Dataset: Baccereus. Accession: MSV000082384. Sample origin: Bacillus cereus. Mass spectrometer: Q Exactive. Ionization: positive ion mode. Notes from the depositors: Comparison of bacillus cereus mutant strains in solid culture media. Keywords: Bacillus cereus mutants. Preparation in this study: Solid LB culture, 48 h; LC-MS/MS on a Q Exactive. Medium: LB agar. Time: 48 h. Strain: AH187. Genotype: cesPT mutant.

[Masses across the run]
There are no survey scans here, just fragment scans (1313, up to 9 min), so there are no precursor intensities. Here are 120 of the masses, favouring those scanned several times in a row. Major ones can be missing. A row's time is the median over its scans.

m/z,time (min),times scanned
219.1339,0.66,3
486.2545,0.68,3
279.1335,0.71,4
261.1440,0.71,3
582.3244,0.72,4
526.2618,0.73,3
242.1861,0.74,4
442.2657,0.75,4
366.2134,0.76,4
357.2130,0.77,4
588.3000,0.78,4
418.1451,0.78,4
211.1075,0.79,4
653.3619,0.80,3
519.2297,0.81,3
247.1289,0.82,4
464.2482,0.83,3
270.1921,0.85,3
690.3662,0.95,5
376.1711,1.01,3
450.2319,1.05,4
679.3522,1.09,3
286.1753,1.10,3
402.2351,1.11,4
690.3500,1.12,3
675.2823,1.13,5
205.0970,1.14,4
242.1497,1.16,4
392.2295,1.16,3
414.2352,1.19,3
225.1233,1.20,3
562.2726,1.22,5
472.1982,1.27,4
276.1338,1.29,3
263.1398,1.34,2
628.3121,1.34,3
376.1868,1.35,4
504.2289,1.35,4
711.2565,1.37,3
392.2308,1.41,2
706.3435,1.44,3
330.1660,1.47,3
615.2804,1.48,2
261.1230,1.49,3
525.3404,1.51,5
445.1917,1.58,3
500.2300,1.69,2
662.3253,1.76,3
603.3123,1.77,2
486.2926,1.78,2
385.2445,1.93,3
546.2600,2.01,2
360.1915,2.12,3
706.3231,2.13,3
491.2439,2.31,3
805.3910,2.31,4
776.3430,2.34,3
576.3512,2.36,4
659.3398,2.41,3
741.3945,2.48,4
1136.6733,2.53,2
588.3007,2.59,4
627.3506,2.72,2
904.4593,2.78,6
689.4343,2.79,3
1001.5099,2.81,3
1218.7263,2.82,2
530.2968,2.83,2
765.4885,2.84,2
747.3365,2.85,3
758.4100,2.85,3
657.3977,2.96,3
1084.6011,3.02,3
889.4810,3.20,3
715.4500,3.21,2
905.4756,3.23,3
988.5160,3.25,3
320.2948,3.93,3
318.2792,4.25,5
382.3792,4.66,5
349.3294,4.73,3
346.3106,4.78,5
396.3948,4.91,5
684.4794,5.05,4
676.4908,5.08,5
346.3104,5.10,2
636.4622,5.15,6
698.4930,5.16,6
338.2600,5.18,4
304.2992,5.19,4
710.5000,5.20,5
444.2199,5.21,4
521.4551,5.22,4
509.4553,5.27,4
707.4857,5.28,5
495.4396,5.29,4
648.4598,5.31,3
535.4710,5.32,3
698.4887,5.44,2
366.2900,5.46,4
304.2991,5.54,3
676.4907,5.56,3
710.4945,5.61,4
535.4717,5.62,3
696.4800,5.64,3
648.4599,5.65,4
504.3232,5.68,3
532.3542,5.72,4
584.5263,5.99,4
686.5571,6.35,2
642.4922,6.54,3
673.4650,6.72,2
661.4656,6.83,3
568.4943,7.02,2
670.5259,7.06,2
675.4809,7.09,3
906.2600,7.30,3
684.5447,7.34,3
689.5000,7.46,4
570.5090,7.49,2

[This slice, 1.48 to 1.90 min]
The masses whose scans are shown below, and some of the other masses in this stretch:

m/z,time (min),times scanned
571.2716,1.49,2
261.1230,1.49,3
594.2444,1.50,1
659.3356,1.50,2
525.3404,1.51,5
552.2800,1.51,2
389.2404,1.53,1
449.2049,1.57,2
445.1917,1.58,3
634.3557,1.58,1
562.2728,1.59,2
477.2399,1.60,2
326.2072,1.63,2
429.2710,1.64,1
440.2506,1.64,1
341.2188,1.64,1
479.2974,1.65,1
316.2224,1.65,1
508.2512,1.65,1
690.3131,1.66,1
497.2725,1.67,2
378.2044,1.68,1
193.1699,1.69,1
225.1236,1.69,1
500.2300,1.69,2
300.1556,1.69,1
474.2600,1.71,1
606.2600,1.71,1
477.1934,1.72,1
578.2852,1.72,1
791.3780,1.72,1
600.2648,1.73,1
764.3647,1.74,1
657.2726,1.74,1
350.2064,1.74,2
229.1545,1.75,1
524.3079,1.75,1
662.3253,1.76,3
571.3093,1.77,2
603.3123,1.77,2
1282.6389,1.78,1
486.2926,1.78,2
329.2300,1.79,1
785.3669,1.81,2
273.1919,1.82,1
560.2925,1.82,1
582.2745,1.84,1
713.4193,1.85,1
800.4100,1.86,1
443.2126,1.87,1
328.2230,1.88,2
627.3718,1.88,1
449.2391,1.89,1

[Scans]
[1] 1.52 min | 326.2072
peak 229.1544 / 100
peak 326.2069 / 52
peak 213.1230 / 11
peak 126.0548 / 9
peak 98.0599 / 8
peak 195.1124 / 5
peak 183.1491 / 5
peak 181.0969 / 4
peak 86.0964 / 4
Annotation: Ion C16H28N3O4+, likely [M+H]+ of C16H27N3O4; structure open. Class: Polypeptides.
Ranked candidates for C16H27N3O4 [M+H]+:
  0.20 Pro-Pro-Ile, CCC(C)C(NC(=O)C1CCCN1C(=O)C1CCCN1)C(=O)O
  0.08 Pro-Pro-Leu, CC(C)CC(NC(=O)C1CCCN1C(=O)C1CCCN1)C(=O)O
  0.72 not listed
Annotated peaks:
  326.2069 precursor
  229.1544 C11H21N2O3+
  213.1230 C10H17N2O3+
  195.1124 C10H15N2O2+
  183.1491 C10H19N2O+
  181.0969 C9H13N2O2+
  126.0548 C6H8NO2+
  98.0599 C5H8NO+
  86.0964 C5H12N+

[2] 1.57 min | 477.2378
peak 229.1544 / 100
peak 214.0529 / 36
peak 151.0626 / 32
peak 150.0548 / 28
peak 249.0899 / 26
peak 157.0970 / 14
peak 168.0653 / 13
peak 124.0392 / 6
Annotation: The ion is C20H37N4O7S+. Class: Polypeptides.
Annotated peaks:
  229.1544 C11H21N2O3+
  214.0529 C9H12NO3S+
  168.0653 C8H10NO3+
  157.0970 C7H13N2O2+
  151.0626 C8H9NO2+•
  150.0548 C8H8NO2+
  124.0392 C6H6NO2+

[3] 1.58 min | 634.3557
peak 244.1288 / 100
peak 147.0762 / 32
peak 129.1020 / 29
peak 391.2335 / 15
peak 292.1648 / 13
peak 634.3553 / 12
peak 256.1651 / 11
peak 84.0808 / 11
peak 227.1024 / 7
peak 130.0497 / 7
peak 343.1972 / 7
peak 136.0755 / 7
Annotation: Ion C30H48N7O8+, likely [M+H]+ of C30H47N7O8; structure open. Class: Carboxylic acids and derivatives.
Ranked candidates for C30H47N7O8 [M+H]+:
  0.21 CC(C)C(NC(=O)C(CCCCN)NC(=O)C(N)Cc1ccc(O)cc1)C(=O)N1CCCC1C(=O)NC(CCC(N)=O)C(=O)O (in silico)
  0.04 CC(C)C(NC(=O)C(Cc1ccc(O)cc1)NC(=O)C(N)CCCCN)C(=O)N1CCCC1C(=O)NC(CCC(N)=O)C(=O)O (in silico)
  0.75 not listed
Annotated peaks:
  634.3553 precursor
  343.1972 C15H27N4O5+
  292.1648 C15H22N3O3+
  256.1651 C12H22N3O3+
  244.1288 C10H18N3O4+
  227.1024 C10H15N2O4+
  147.0762 C5H11N2O3+
  136.0755 C8H10NO+
  130.0497 C5H8NO3+
  129.1020 C6H13N2O+
  84.0808 C5H10N+

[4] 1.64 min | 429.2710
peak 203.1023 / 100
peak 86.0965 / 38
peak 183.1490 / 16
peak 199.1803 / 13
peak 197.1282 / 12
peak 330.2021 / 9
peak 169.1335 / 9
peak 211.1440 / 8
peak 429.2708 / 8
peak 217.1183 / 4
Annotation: Ion C20H37N4O6+, likely [M+H]+ of C20H36N4O6; structure open. Class: Polypeptides.
Annotated peaks:
  429.2708 precursor
  330.2021 C15H28N3O5+
  217.1183 C9H17N2O4+
  211.1440 C11H19N2O2+
  203.1023 C8H15N2O4+
  199.1803 C11H23N2O+
  197.1282 C10H17N2O2+
  183.1490 C10H19N2O+
  169.1335 C9H17N2O+
  86.0965 C5H12N+

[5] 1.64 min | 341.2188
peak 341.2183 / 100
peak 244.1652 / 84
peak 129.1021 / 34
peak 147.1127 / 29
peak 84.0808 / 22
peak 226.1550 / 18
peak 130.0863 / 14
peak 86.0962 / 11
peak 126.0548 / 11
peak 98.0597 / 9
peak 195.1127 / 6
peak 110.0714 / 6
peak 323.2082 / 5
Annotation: The ion is C16H29N4O4+. Class: Polypeptides.
Annotated peaks:
  341.2183 precursor
  323.2082 C16H27N4O3+
  244.1652 C11H22N3O3+
  226.1550 C11H20N3O2+
  195.1127 C10H15N2O2+
  147.1127 C6H15N2O2+
  130.0863 C6H12NO2+
  129.1021 C6H13N2O+
  126.0548 C6H8NO2+
  110.0714 C5H8N3+
  98.0597 C5H8NO+
  86.0962 C5H12N+
  84.0808 C5H10N+

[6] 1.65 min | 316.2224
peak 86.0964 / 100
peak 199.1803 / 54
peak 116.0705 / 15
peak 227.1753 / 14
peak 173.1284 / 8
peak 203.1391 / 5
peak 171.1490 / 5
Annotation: Ion C15H30N3O4+, likely [M+H]+ of C15H29N3O4; structure open.
Ranked candidates for C15H29N3O4 [M+H]+:
  0.14 Leu-Leu-Ala, CC(C)CC(N)C(=O)NC(CC(C)C)C(=O)NC(C)C(=O)O
  0.06 Leu-Ile-Ala, CCC(C)C(NC(=O)C(N)CC(C)C)C(=O)NC(C)C(=O)O
  0.05 Ile-Leu-Ala, CCC(C)C(N)C(=O)NC(CC(C)C)C(=O)NC(C)C(=O)O
  0.04 Ile-Ile-Ala, CCC(C)C(N)C(=O)NC(C(=O)NC(C)C(=O)O)C(C)CC
  0.71 not listed
Annotated peaks:
  227.1753 C12H23N2O2+
  203.1391 C9H19N2O3+
  199.1803 C11H23N2O+
  173.1284 C8H17N2O2+
  171.1490 C9H19N2O+
  116.0705 C5H10NO2+
  86.0964 C5H12N+

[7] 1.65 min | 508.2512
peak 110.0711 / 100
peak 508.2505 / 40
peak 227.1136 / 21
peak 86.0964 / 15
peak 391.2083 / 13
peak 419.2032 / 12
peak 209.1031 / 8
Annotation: Ion C22H34N7O7+, likely [M+H]+ of C22H33N7O7; structure open. Class: Polypeptides.
Ranked candidates for C22H33N7O7 [M+H]+:
  0.21 CCC(C)C(NC(=O)CNC(=O)C1CCC(=O)N1)C(=O)NC(Cc1cnc[nH]1)C(=O)NC(C)C(=O)O (in silico)
  0.79 not listed
Annotated peaks:
  508.2505 precursor
  419.2032 C19H27N6O5+
  391.2083 C18H27N6O4+
  227.1136 C9H15N4O3+
  209.1031 C9H13N4O2+
  110.0711 C5H8N3+
  86.0964 C5H12N+

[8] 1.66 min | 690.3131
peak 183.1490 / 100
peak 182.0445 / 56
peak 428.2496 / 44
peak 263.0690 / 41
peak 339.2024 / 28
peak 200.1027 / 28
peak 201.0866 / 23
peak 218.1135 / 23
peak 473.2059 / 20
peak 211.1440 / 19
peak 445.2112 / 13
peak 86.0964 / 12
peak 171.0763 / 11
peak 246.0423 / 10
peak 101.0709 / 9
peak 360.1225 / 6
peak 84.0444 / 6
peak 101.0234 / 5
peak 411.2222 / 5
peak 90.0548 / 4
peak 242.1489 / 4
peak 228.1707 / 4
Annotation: Ion C28H48N7O11S+, likely [M+H]+ of C28H47N7O11S; structure open. Class: Polypeptides.
Annotated peaks:
  242.1489 C11H20N3O3+
  228.1707 C11H22N3O2+
  218.1135 C8H16N3O4+
  211.1440 C11H19N2O2+
  201.0866 C8H13N2O4+
  200.1027 C8H14N3O3+
  183.1490 C10H19N2O+
  171.0763 C7H11N2O3+
  101.0709 C4H9N2O+
  101.0234 C4H5O3+
  90.0548 C3H8NO2+
  86.0964 C5H12N+
  84.0444 C4H6NO+

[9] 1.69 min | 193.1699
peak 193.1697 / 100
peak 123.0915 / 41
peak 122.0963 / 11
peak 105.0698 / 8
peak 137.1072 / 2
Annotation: Ion C12H21N2+, likely [M+H]+ of C12H20N2; structure open.
Ranked candidates for C12H20N2 [M+H]+:
  0.28 Tremorine, C(#CCN1CCCC1)CN1CCCC1
  0.72 not listed
Annotated peaks:
  193.1697 precursor
  137.1072 C8H13N2+
  123.0915 C7H11N2+
  122.0963 C8H12N+
  105.0698 C8H9+

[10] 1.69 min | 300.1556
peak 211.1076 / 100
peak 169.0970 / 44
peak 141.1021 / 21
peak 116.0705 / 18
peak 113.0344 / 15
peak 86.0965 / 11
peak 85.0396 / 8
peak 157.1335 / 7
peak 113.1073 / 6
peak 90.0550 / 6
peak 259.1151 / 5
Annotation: Ion C13H22N3O5+, likely [M+H]+ of C13H21N3O5; structure open. Class: Carboxylic acids and derivatives.
Annotated peaks:
  211.1076 C10H15N2O3+
  169.0970 C8H13N2O2+
  157.1335 C8H17N2O+
  141.1021 C7H13N2O+
  116.0705 C5H10NO2+
  113.1073 C6H13N2+
  113.0344 C4H5N2O2+
  90.0550 C3H8NO2+
  86.0965 C5H12N+
  85.0396 C3H5N2O+

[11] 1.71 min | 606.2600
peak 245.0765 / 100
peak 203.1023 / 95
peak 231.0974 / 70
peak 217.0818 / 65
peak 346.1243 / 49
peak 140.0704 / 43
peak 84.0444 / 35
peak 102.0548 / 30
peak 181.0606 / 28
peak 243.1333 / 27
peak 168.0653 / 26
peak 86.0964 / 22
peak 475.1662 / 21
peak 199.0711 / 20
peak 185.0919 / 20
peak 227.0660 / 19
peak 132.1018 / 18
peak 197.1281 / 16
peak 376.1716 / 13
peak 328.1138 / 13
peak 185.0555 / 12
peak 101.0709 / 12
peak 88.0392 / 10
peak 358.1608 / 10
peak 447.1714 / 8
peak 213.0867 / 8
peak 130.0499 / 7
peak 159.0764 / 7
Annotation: Ion C24H40N5O13+, likely [M+H]+ of C24H39N5O13; structure open. Class: Carboxylic acids and derivatives.
Annotated peaks:
  475.1662 C18H27N4O11+
  447.1714 C17H27N4O10+
  376.1716 C15H26N3O8+
  358.1608 C15H24N3O7+
  346.1243 C13H20N3O8+
  328.1138 C13H18N3O7+
  245.0765 C9H13N2O6+
  243.1333 C11H19N2O4+
  231.0974 C9H15N2O5+
  227.0660 C9H11N2O5+
  217.0818 C8H13N2O5+
  213.0867 C9H13N2O4+
  203.1023 C8H15N2O4+
  199.0711 C8H11N2O4+
  197.1281 C10H17N2O2+
  185.0919 C8H13N2O3+
  185.0555 C7H9N2O4+
  181.0606 C8H9N2O3+
  168.0653 C8H10NO3+
  159.0764 C6H11N2O3+
  140.0704 C7H10NO2+
  132.1018 C6H14NO2+
  130.0499 C5H8NO3+
  102.0548 C4H8NO2+
  101.0709 C4H9N2O+
  88.0392 C3H6NO2+
  86.0964 C5H12N+
  84.0444 C4H6NO+

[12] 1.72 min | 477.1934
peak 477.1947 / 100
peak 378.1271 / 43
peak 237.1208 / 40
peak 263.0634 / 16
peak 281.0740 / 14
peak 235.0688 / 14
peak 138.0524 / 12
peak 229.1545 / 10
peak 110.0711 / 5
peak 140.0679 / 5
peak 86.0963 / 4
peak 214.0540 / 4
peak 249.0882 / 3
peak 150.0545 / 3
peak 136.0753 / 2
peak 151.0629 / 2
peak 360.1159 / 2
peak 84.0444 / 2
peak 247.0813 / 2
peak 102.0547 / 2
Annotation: Ion C20H30N4NaO8+, likely [M+Na]+ of C20H30N4O8; structure open. Class: Polypeptides.
Ranked candidates for C20H30N4O8 [M+Na]+:
  0.21 CC(C)C(NC(=O)C1CCCN1C(=O)C(CCC(=O)O)NC(=O)C1CCC(=O)N1)C(=O)O (in silico)
  0.79 not listed
Annotated peaks:
  477.1947 precursor
  378.1271 C15H21N3NaO7+
  360.1159 C15H19N3NaO6+
  281.0740 C10H14N2NaO6+
  263.0634 C10H12N2NaO5+
  249.0882 C15H14NaO2+
  237.1208 C10H18N2NaO3+
  235.0688 C9H12N2NaO4+
  229.1545 C11H21N2O3+
  150.0545 C8H8NO2+
  140.0679 C5H11NNaO2+
  138.0524 C5H9NNaO2+
  136.0753 C8H10NO+
  110.0711 C5H8N3+
  102.0547 C4H8NO2+
  86.0963 C5H12N+
  84.0444 C4H6NO+

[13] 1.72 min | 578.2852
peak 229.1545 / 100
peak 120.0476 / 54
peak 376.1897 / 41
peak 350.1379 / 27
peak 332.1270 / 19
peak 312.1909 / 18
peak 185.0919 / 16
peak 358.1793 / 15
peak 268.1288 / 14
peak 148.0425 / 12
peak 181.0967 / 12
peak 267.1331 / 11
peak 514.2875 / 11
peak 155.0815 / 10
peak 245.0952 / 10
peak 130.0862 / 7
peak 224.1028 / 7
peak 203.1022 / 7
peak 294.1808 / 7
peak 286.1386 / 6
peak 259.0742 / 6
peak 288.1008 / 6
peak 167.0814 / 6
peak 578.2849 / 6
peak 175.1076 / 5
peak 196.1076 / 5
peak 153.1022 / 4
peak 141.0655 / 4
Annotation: Ion C24H44N5O9S+, likely [M+H]+ of C24H43N5O9S; structure open. Class: Polypeptides.
Annotated peaks:
  578.2849 precursor
  376.1897 C16H30N3O5S+
  358.1793 C16H28N3O4S+
  350.1379 C13H24N3O6S+
  332.1270 C13H22N3O5S+
  312.1909 C15H26N3O4+
  294.1808 C15H24N3O3+
  286.1386 C12H20N3O5+
  268.1288 C12H18N3O4+
  267.1331 C13H19N2O4+
  229.1545 C11H21N2O3+
  224.1028 C10H14N3O3+
  203.1022 C8H15N2O4+
  196.1076 C9H14N3O2+
  185.0919 C8H13N2O3+
  181.0967 C9H13N2O2+
  175.1076 C7H15N2O3+
  167.0814 C8H11N2O2+
  155.0815 C7H11N2O2+
  153.1022 C8H13N2O+
  148.0425 C5H10NO2S+
  141.0655 C6H9N2O2+
  130.0862 C6H12NO2+
  120.0476 C4H10NOS+

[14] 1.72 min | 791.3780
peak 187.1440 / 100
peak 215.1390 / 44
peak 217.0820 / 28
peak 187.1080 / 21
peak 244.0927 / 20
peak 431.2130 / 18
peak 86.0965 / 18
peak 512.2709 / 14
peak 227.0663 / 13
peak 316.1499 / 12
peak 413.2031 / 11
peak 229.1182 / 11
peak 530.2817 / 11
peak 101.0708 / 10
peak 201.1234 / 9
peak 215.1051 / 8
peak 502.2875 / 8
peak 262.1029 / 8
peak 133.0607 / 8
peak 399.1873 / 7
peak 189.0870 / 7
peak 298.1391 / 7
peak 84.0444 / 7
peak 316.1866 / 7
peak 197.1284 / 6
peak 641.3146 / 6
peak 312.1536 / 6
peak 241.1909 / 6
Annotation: Ion C32H55N8O15+, likely [M+H]+ of C32H54N8O15; structure open. Class: Carboxylic acids and derivatives.
Annotated peaks:
  298.1391 C13H20N3O5+
  262.1029 C9H16N3O6+
  241.1909 C13H25N2O2+
  229.1182 C10H17N2O4+
  215.1390 C10H19N2O3+
  201.1234 C9H17N2O3+
  197.1284 C10H17N2O2+
  189.0870 C7H13N2O4+
  187.1440 C9H19N2O2+
  187.1080 C8H15N2O3+
  133.0607 C4H9N2O3+
  101.0708 C4H9N2O+
  86.0965 C5H12N+
  84.0444 C4H6NO+

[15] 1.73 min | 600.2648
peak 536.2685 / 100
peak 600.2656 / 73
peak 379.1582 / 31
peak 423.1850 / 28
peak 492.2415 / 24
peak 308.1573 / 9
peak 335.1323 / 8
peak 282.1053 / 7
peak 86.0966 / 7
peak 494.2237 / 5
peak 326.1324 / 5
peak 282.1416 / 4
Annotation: Elutes with scan 13, and the two masses fit one molecule, C24H43N5O9S, as [M+H]+ there and [M+Na]+ here. So this ion is probably C24H43N5NaO9S+.
Annotated peaks:
  600.2656 precursor
  536.2685 C23H39N5NaO8+
  492.2415 C21H35N5NaO7+
  86.0966 C5H12N+

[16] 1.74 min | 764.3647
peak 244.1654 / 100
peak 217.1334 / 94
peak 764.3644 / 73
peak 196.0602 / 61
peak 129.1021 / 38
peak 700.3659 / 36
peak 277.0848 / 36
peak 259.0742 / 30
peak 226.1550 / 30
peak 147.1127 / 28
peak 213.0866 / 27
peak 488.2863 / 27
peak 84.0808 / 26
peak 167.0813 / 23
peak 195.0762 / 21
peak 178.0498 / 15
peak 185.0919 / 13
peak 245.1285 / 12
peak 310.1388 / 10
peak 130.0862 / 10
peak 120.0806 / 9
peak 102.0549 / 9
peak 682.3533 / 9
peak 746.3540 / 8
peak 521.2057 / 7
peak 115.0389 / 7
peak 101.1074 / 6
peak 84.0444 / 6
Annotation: Ion C35H54N7O10S+, likely [M+H]+ of C35H53N7O10S; structure open. Class: Polypeptides.
Ranked candidates for C35H53N7O10S [M+H]+:
  0.23 CS(=O)CCC(NC(=O)C(N)CCC(=O)O)C(=O)N1CCCC1C(=O)NC(Cc1ccccc1)C(=O)N1CCCC1C(=O)NC(CCCCN)C(=O)O (in silico)
  0.77 not listed
Annotated peaks:
  764.3644 precursor
  746.3540 C35H52N7O9S+
  682.3533 C34H48N7O8+
  521.2057 C24H33N4O7S+
  310.1388 C14H20N3O5+
  245.1285 C14H17N2O2+
  244.1654 C11H22N3O3+
  226.1550 C11H20N3O2+
  217.1334 C13H17N2O+
  213.0866 C9H13N2O4+
  195.0762 C9H11N2O3+
  185.0919 C8H13N2O3+
  167.0813 C8H11N2O2+
  147.1127 C6H15N2O2+
  130.0862 C6H12NO2+
  129.1021 C6H13N2O+
  120.0806 C8H10N+
  115.0389 C5H7O3+
  102.0549 C4H8NO2+
  101.1074 C5H13N2+
  84.0808 C5H10N+
  84.0444 C4H6NO+

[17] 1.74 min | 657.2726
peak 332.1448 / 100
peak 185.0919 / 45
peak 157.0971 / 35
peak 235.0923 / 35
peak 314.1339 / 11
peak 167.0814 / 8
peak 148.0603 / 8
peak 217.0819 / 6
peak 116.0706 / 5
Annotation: The ion is C27H41N6O13+. Class: Peptidomimetics.
Annotated peaks:
  332.1448 C13H22N3O7+
  314.1339 C13H20N3O6+
  235.0923 C8H15N2O6+
  185.0919 C8H13N2O3+
  167.0814 C8H11N2O2+
  157.0971 C7H13N2O2+
  148.0603 C5H10NO4+
  116.0706 C5H10NO2+

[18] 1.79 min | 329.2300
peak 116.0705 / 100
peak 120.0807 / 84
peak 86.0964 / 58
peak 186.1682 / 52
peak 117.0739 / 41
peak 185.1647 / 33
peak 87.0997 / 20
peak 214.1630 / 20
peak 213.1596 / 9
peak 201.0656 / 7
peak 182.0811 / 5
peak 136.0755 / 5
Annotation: By mass alone: 136.0755 C8H10NO+, 120.0807 C8H10N+, 116.0705 C5H10NO2+, 86.0964 C5H12N+. Commonly read as 120.0807 (phenylalanine immonium), 86.0964 (leucine or isoleucine immonium), though other structures fit.

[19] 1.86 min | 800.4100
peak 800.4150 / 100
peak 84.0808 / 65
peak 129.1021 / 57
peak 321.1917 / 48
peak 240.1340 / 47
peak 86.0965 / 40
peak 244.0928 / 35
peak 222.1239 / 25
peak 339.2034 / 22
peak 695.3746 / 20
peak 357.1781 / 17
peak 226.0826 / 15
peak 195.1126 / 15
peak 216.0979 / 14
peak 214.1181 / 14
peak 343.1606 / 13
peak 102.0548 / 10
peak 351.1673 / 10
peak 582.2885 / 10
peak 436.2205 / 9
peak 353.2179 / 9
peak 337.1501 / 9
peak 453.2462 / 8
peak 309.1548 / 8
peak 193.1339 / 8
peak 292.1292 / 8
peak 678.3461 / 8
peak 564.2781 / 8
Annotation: By mass alone: 129.1021 C6H13N2O+, 102.0548 C4H8NO2+, 86.0965 C5H12N+, 84.0808 C5H10N+. Commonly read as 86.0965 (leucine or isoleucine immonium), 84.0808 (lysine or pipecolate immonium), though other structures fit.

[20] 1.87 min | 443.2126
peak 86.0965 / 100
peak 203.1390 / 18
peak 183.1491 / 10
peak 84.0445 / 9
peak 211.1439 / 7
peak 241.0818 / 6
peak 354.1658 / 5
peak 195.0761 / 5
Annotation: Best ion formula, uncertain: C19H31N4O8+.
Annotated peaks:
  354.1658 C16H24N3O6+
  241.0818 C10H13N2O5+
  211.1439 C11H19N2O2+
  203.1390 C9H19N2O3+
  195.0761 C9H11N2O3+
  183.1491 C10H19N2O+
  86.0965 C5H12N+
  84.0445 C4H6NO+

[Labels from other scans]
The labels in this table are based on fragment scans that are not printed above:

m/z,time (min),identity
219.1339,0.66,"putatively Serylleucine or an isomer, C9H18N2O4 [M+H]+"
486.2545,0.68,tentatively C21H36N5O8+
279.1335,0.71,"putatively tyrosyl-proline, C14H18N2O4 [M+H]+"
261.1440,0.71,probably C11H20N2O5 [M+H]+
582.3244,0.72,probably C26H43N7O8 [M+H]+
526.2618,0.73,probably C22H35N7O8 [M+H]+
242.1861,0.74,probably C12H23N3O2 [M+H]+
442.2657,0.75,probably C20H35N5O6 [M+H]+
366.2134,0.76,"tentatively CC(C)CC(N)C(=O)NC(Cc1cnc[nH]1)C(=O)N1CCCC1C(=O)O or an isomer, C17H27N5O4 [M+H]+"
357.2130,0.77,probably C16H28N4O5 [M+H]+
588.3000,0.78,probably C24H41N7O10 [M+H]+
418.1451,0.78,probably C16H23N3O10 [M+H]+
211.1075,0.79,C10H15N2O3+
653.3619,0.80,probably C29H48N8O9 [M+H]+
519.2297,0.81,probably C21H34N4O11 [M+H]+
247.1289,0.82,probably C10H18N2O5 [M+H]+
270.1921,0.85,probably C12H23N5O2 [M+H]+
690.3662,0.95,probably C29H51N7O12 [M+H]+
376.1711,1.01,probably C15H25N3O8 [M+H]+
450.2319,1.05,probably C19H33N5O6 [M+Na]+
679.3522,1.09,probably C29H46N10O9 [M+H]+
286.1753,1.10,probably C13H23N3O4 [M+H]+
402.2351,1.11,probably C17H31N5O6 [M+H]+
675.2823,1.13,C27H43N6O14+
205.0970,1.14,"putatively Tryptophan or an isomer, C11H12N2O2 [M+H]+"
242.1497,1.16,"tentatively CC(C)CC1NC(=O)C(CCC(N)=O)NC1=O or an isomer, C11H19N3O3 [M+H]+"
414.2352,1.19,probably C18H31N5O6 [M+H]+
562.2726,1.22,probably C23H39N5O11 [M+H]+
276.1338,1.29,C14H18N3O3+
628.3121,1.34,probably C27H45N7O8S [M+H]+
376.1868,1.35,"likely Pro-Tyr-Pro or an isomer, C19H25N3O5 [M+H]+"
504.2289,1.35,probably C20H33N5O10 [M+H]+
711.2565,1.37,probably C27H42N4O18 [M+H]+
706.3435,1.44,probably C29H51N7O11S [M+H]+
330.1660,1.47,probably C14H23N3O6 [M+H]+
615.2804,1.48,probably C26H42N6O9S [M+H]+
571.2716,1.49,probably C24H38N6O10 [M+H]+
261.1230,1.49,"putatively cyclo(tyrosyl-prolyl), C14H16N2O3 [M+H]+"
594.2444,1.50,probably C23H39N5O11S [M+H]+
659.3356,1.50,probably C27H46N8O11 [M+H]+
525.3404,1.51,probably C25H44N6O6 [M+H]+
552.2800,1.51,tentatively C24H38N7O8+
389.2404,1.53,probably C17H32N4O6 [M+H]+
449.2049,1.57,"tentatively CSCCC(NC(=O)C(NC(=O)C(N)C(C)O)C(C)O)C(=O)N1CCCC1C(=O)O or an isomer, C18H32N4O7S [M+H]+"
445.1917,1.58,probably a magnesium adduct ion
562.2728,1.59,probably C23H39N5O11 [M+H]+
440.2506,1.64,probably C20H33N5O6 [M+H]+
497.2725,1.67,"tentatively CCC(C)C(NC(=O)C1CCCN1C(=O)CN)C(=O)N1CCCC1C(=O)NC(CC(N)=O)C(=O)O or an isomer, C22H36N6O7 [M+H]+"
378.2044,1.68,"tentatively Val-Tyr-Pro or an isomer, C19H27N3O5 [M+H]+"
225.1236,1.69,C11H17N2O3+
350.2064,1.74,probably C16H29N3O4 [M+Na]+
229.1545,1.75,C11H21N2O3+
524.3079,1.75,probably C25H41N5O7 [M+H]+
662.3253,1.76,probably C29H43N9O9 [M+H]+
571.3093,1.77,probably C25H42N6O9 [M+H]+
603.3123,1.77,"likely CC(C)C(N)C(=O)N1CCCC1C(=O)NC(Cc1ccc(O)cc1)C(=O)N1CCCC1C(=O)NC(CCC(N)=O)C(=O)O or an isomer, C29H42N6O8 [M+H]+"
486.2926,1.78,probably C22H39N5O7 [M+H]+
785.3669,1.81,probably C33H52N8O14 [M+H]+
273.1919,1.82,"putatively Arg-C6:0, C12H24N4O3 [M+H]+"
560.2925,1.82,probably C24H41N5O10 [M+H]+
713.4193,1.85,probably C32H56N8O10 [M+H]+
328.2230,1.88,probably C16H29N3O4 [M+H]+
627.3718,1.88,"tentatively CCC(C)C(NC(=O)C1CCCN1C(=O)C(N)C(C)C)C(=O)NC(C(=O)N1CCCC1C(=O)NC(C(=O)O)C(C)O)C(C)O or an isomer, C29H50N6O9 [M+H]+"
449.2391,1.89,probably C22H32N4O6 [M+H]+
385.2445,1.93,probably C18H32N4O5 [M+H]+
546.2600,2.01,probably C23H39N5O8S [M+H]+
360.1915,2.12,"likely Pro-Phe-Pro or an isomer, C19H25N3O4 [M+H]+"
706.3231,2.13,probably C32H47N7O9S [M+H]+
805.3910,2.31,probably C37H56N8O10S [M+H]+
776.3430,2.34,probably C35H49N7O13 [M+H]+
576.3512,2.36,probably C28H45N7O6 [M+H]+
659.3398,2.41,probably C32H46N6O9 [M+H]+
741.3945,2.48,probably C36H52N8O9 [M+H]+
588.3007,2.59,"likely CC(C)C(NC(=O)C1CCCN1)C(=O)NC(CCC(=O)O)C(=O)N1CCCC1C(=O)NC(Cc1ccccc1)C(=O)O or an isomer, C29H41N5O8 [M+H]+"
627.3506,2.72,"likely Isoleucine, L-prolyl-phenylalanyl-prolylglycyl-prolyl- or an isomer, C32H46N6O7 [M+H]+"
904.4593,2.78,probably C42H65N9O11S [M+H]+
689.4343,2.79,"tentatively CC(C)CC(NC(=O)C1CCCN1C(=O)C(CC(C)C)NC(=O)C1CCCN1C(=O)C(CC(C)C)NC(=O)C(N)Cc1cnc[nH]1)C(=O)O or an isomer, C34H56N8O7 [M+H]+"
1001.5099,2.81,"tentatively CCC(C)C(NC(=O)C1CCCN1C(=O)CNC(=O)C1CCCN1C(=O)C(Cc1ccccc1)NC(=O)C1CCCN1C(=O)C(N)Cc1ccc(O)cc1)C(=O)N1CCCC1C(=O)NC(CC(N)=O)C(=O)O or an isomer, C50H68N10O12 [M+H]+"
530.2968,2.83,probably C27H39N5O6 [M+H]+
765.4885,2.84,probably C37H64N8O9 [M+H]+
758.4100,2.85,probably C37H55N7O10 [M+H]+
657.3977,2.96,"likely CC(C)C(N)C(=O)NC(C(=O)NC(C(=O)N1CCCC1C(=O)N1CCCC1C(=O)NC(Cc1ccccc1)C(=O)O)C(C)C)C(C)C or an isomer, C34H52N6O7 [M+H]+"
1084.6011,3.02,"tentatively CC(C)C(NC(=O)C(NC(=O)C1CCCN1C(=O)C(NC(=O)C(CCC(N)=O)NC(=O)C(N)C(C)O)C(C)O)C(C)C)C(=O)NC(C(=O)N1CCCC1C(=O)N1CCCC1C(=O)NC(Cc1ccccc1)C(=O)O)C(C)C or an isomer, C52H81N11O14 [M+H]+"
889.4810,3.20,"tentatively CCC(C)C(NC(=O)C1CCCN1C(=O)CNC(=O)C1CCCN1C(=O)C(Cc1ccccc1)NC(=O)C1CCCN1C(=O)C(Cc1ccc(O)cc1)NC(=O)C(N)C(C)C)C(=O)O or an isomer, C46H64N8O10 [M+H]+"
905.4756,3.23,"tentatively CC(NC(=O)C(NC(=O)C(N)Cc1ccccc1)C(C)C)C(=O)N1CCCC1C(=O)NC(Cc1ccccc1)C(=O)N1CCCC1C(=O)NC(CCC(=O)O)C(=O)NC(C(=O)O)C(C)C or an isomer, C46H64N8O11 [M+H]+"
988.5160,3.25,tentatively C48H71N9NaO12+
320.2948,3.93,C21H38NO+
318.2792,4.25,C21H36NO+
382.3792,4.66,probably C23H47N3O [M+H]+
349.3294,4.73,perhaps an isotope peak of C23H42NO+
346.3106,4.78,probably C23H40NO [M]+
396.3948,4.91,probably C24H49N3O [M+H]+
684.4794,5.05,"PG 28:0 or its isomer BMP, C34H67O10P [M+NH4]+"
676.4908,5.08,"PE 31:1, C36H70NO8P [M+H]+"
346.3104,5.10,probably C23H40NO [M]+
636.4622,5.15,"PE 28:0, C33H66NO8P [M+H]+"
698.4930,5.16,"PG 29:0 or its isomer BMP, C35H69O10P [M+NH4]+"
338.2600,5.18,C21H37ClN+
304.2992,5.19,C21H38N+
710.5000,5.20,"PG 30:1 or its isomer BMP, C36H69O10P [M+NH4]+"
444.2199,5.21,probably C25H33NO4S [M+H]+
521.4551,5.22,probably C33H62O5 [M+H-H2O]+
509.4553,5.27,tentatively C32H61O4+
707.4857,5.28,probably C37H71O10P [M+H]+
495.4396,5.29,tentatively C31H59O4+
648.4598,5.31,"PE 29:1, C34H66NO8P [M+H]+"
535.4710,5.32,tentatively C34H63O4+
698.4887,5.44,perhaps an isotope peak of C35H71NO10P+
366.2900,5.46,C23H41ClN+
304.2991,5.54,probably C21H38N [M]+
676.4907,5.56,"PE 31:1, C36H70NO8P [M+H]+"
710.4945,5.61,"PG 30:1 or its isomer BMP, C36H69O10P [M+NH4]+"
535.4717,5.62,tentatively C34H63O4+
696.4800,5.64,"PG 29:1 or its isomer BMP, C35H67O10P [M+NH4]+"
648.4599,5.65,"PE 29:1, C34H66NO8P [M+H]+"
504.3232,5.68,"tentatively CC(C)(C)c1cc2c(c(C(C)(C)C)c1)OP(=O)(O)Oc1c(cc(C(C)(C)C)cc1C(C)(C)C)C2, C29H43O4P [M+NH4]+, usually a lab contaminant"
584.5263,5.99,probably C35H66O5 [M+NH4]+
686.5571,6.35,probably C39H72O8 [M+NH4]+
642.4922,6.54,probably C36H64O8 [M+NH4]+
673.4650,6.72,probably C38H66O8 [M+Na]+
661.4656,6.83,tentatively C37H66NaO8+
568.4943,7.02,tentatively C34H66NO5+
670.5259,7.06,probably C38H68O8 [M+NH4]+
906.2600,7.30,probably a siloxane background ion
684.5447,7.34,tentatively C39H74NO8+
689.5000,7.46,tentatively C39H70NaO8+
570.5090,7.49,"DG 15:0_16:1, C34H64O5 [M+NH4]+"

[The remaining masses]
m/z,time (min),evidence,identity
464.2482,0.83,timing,probably [M+Na]+ of the molecule that gives 442.2657 (C20H35N5O6)
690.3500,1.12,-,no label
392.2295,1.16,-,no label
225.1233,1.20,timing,probably [M+H-NH3]+ of the molecule that gives 242.1497 (tentatively CC(C)CC1NC(=O)C(CCC(N)=O)NC1=O or an isomer)
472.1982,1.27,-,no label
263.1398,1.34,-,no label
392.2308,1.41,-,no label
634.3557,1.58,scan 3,probably C30H47N7O8 [M+H]+
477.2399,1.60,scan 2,C20H37N4O7S+
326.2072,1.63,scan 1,probably C16H27N3O4 [M+H]+
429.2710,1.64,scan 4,probably C20H36N4O6 [M+H]+
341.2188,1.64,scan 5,C16H29N4O4+
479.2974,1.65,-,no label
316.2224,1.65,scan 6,probably C15H29N3O4 [M+H]+
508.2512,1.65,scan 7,probably C22H33N7O7 [M+H]+
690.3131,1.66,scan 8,probably C28H47N7O11S [M+H]+
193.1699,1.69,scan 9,probably C12H20N2 [M+H]+
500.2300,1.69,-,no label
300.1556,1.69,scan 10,probably C13H21N3O5 [M+H]+
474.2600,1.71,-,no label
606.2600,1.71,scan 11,probably C24H39N5O13 [M+H]+
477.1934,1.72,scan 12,probably C20H30N4O8 [M+Na]+
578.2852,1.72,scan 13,probably C24H43N5O9S [M+H]+
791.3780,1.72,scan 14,probably C32H54N8O15 [M+H]+
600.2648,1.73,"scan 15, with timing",probably [M+Na]+ of the molecule that gives 578.2852 (C24H43N5O9S)
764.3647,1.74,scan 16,probably C35H53N7O10S [M+H]+
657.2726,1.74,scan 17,C27H41N6O13+
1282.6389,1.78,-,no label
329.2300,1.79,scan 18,no label
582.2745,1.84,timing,probably [M+Na]+ of the molecule that gives 560.2925 (C24H41N5O10)
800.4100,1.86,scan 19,no label
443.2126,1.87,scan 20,tentatively C19H31N4O8+
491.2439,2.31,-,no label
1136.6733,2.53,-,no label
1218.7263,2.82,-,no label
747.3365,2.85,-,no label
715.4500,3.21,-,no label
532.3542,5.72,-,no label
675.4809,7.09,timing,probably [M+Na]+ of the molecule that gives 670.5259 (C38H68O8)

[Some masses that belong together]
- At 0.75 min, 2 masses probably come from one molecule, C20H35N5O6: 442.2657 [M+H]+ and 464.2482 [M+Na]+.
- At 1.16 min, 2 masses probably come from one molecule, tentatively CC(C)CC1NC(=O)C(CCC(N)=O)NC1=O or an isomer (C11H19N3O3): 242.1497 [M+H]+ and 225.1233 [M+H-NH3]+.
- At 1.72 min, 2 masses probably come from one molecule, C24H43N5O9S: 578.2852 [M+H]+ and 600.2648 [M+Na]+.
- At 1.82 min, 2 masses probably come from one molecule, C24H41N5O10: 560.2925 [M+H]+ and 582.2745 [M+Na]+.
- At 7.06 min, 2 masses probably come from one molecule, C38H68O8: 670.5259 [M+NH4]+ and 675.4809 [M+Na]+.